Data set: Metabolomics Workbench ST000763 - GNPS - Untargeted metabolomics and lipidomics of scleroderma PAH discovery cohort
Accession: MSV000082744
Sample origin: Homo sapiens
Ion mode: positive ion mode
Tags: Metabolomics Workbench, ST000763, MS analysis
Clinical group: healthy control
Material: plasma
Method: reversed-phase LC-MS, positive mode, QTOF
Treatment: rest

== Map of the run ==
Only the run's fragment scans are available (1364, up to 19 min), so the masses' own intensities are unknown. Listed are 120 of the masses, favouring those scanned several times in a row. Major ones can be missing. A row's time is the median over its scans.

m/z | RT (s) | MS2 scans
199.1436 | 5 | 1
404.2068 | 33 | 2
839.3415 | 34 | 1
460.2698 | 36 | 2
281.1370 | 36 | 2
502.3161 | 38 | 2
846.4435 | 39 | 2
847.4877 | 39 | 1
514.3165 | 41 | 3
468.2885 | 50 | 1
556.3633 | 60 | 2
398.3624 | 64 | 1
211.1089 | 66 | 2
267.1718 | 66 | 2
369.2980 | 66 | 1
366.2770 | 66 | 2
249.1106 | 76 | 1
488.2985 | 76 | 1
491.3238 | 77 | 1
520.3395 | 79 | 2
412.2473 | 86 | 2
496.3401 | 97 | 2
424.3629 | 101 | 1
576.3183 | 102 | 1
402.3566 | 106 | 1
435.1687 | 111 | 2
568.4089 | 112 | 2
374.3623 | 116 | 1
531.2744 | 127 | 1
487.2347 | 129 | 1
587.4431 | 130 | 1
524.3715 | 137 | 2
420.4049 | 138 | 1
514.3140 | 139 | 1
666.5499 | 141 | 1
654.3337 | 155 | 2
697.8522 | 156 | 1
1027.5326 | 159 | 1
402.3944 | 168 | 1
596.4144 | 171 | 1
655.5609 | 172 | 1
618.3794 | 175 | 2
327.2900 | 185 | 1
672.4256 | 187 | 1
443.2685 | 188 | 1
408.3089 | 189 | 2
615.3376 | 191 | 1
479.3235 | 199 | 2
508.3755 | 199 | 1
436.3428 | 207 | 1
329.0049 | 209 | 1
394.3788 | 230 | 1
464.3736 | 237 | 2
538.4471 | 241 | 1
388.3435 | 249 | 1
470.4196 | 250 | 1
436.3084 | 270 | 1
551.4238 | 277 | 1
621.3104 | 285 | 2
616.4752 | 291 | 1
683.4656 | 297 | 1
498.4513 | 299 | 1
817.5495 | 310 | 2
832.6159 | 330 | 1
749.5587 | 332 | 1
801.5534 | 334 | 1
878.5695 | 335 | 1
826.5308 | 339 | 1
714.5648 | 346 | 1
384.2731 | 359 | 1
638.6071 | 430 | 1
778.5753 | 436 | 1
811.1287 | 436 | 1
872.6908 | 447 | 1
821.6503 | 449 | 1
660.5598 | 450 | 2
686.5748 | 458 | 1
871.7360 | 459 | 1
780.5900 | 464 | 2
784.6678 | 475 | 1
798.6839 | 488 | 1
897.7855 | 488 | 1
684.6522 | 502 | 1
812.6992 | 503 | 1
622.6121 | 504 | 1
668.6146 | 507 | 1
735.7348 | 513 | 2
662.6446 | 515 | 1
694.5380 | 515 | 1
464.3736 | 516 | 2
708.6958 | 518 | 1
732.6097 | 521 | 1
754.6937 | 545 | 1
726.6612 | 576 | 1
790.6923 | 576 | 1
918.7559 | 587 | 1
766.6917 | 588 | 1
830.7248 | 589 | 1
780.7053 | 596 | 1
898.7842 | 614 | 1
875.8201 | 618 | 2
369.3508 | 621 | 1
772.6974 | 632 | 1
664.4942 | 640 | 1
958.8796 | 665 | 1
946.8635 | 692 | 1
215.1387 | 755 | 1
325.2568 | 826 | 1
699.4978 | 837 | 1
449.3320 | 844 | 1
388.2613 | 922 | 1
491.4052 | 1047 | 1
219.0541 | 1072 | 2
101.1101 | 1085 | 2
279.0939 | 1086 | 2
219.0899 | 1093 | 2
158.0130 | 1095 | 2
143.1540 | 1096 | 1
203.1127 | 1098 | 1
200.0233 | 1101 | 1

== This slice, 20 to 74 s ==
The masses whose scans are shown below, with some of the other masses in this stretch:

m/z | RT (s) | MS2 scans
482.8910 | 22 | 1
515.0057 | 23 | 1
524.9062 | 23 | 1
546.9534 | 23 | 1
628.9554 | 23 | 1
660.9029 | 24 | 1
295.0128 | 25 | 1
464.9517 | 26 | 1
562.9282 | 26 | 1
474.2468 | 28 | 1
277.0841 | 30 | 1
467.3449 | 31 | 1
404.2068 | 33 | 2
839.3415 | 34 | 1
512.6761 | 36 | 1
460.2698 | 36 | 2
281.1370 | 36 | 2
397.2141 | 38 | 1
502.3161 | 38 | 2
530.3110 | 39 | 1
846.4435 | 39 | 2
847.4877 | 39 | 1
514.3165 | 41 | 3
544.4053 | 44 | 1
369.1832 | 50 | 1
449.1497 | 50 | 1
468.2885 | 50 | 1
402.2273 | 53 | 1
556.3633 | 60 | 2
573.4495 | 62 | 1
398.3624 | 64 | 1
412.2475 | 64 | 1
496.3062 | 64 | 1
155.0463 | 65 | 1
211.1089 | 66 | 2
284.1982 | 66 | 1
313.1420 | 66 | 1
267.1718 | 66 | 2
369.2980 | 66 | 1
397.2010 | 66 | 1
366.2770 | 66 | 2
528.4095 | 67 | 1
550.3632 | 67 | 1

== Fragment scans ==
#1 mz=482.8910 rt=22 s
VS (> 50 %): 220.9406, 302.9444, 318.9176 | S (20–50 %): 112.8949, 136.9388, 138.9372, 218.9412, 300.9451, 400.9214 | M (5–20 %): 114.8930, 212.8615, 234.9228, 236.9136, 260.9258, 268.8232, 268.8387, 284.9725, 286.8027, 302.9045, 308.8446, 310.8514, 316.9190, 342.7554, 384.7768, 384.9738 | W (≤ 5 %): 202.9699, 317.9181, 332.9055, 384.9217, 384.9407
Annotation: Reads as inorganic or metal-containing ion.

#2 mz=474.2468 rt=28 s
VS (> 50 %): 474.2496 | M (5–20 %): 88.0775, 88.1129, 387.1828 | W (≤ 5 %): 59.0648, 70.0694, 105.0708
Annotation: C27H32N5O3+; most likely C27H31N5O3 as [M+H]+. No structure assigned.
Assigned peaks: 474.2496 precursor | 387.1828 C23H23N4O2+ loss of C4H9NO | 105.0708 C8H9+ | 88.1129 C5H14N+

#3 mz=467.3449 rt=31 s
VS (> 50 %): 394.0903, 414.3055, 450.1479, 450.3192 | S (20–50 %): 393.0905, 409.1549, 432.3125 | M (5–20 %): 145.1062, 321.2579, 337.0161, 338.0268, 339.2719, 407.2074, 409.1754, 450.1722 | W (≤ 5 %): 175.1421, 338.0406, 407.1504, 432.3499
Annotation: Composition C26H47N2O5+; not identified further. This scan alone may not settle the call.

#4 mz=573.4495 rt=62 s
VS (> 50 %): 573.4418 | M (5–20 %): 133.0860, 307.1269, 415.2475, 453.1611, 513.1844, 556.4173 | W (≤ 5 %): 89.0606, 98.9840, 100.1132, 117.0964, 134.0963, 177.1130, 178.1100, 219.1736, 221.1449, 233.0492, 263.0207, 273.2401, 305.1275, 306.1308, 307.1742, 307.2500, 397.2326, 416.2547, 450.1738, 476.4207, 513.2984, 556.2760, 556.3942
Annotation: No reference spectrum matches. No formula scored well. Fragments with one fitting formula: 134.0963 C9H12N+, 100.1132 C6H14N+, 89.0606 C4H9O2+.

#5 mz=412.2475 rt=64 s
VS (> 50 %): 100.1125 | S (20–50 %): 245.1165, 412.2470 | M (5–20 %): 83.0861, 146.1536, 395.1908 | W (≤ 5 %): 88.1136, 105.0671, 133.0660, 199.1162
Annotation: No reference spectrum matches. No formula scored well. Fragments with one fitting formula: 146.1536 C8H20NO+, 100.1125 C6H14N+, 83.0861 C6H11+.

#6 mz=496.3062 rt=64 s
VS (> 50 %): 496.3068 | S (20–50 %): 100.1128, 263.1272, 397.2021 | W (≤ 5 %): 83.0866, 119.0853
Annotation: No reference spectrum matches. Candidate ion formulas, none certain: C30H42NO5+ 0.59. Assuming C30H42NO5+: assigned ions: 397.2021 C24H29O5+, 263.1272 C15H19O4+, 119.0853 C9H11+, 100.1128 C6H14N+, 83.0866 C6H11+.

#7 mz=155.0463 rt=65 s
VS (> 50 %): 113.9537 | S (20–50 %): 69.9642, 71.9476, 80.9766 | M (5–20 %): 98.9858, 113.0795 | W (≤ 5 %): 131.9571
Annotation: Reads as inorganic or metal-containing ion.

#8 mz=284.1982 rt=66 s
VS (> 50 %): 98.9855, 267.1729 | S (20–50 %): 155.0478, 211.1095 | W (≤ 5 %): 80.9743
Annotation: Composition C12H31NO4P+; not identified further. Class: Organic phosphoric acids and derivatives.
Assigned peaks: 267.1729 C12H28O4P+ loss of NH3 | 211.1095 C8H20O4P+ loss of C4H11N | 155.0478 C4H12O4P+ loss of C8H19N | 80.9743 H2O3P+

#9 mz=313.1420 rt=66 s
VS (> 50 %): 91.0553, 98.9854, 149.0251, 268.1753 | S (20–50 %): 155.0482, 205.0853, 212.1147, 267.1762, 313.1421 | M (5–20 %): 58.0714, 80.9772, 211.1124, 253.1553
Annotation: Composition C19H21O4+; not identified further. This scan alone may not settle the call. Some main peaks are unassigned, so the spectrum may be mixed.

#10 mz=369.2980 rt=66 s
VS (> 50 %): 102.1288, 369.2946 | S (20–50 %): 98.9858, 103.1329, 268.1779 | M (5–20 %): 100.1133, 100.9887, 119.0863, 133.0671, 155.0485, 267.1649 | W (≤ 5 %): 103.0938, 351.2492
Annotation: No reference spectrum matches. No formula scored well. Fragments with one fitting formula: 119.0863 C9H11+, 102.1288 C6H16N+, 100.1133 C6H14N+.

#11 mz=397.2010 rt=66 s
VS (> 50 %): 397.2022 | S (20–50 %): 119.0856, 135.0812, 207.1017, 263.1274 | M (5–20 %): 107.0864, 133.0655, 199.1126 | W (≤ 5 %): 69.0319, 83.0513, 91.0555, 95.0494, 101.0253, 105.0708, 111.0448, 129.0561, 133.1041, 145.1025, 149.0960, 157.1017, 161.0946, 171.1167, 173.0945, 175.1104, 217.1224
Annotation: Best ion formula, uncertain: C24H29O5+.
Candidates for C24H30O6 [M+H-H2O]+, with the chance of each: Dimethyldibenzylidene sorbitol, Cc1ccc(C2OC3COC(c4ccc(C)c(C)c4)OC3C(C(O)CO)O2)cc1C, p=10% | Cc1cc(C)cc(C2OC3COC(c4cc(C)cc(C)c4)OC3C(C(O)CO)O2)c1, p=3% | not listed, p=87%
Assigned peaks: 397.2022 precursor | 263.1274 C15H19O4+ loss of C9H10O | 217.1224 C14H17O2+ loss of C10H12O3 | 207.1017 C12H15O3+ loss of C12H14O2 | 199.1126 C14H15O+ loss of C10H14O4 | 171.1167 C13H15+ | 157.1017 C12H13+ | 149.0960 C10H13O+ | 145.1025 C11H13+ | 135.0812 C9H11O+ | 133.0655 C9H9O+ | 119.0856 C9H11+ | 111.0448 C6H7O2+ | 107.0864 C8H11+ | 105.0708 C8H9+ | 95.0494 C6H7O+

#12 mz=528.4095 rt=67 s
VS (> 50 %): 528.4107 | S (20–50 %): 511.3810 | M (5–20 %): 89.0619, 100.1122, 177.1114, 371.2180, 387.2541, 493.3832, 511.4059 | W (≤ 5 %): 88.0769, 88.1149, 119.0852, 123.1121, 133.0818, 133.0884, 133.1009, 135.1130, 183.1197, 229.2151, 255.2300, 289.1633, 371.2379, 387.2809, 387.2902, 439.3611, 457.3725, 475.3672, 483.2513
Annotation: Best ion formula, uncertain: C26H58NO9+. This scan alone may not settle the call.

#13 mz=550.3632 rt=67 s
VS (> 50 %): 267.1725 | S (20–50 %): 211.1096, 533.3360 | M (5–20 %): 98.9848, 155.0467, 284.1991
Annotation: Best ion formula, uncertain: C24H58NO8P2+. Another ion of the same compound would help confirm this.
Assigned peaks: 533.3360 C24H55O8P2+ loss of NH3 | 284.1991 C12H31NO4P+ | 267.1725 C12H28O4P+ | 211.1096 C8H20O4P+ | 155.0467 C4H12O4P+ | 98.9848 H4O4P+

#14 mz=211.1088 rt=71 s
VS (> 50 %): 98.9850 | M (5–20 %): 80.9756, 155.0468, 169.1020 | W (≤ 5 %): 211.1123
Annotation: [M+H]+ of C8H19O4P; a weak lead is Di-n-butyl phosphate, CCCCOP(=O)(O)OCCCC or something close to it.
Candidates for C8H19O4P [M+H]+, with the chance of each: Di-n-butyl phosphate, CCCCOP(=O)(O)OCCCC, p=47% | bis(2-methylpropyl) hydrogen phosphate, CC(C)COP(=O)(O)OCC(C)C, p=9% | not listed, p=44%
Assigned peaks: 211.1123 precursor | 155.0468 C4H12O4P+ loss of C4H8 | 98.9850 H4O4P+ loss of C8H16

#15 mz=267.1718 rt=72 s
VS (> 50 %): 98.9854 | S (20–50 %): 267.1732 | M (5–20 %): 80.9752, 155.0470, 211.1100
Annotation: [M+H]+ of C12H27O4P: Tributyl phosphate, CCCCOP(=O)(OCCCC)OCCCC.
Candidates for C12H27O4P [M+H]+, with the chance of each: Tributyl phosphate, CCCCOP(=O)(OCCCC)OCCCC, p=92% | not listed, p=8%
Assigned peaks: 267.1732 precursor | 211.1100 C8H20O4P+ loss of C4H8 | 155.0470 C4H12O4P+ loss of C8H16 | 98.9854 H4O4P+ loss of C12H24

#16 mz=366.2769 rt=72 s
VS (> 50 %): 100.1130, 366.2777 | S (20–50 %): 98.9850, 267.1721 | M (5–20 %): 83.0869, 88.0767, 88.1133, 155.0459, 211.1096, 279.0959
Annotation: Best ion formula, uncertain: C18H41NO4P+.
Assigned peaks: 366.2777 precursor | 267.1721 C12H28O4P+ loss of C6H13N | 211.1096 C8H20O4P+ loss of C10H21N | 100.1130 C6H14N+ | 98.9850 H4O4P+ | 88.1133 C5H14N+ | 88.0767 C4H10NO+

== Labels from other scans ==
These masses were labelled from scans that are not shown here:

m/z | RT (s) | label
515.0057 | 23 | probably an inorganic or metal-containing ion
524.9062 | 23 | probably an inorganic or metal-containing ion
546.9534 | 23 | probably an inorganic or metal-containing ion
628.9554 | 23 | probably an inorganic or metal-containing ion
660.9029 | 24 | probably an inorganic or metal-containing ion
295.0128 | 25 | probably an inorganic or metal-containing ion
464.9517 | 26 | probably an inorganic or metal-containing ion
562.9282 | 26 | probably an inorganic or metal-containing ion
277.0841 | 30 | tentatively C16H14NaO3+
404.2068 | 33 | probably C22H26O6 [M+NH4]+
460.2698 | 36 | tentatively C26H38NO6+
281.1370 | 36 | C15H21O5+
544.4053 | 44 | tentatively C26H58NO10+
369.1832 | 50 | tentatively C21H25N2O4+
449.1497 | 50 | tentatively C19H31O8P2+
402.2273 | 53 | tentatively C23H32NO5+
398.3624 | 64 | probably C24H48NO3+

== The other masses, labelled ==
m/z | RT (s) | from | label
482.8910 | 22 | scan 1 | probably an inorganic or metal-containing ion
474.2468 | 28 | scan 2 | probably C27H31N5O3 [M+H]+
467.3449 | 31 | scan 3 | probably C26H47N2O5+
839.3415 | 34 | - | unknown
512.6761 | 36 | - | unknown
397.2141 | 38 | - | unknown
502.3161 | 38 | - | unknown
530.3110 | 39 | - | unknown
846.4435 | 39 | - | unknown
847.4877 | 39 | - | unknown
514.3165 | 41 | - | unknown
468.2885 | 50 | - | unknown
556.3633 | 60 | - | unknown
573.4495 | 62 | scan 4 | unknown
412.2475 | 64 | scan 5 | unknown
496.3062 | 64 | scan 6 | unknown
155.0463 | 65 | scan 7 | probably an inorganic or metal-containing ion
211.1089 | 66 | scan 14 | tentatively Di-n-butyl phosphate or an isomer, C8H19O4P [M+H]+, usually a lab contaminant
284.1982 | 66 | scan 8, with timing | probably [M+NH4]+ of the molecule that gives 267.1718 (Tributyl phosphate), usually a lab contaminant
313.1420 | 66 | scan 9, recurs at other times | probably C19H21O4+ (the spectrum may be mixed) (perhaps background, or a peak's tail)
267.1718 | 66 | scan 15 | Tributyl phosphate, C12H27O4P [M+H]+, usually a lab contaminant
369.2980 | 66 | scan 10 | unknown
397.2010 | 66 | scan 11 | tentatively C24H29O5+
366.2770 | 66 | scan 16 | tentatively C18H41NO4P+
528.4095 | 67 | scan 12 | tentatively C26H58NO9+
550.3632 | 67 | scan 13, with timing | probably [2M+NH4]+ of the molecule that gives 267.1718 (Tributyl phosphate), usually a lab contaminant

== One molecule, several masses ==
- At 66 s, 3 masses probably come from one molecule, Tributyl phosphate (C12H27O4P), usually a lab contaminant: 267.1718 [M+H]+, 284.1982 [M+NH4]+ and 550.3632 [2M+NH4]+.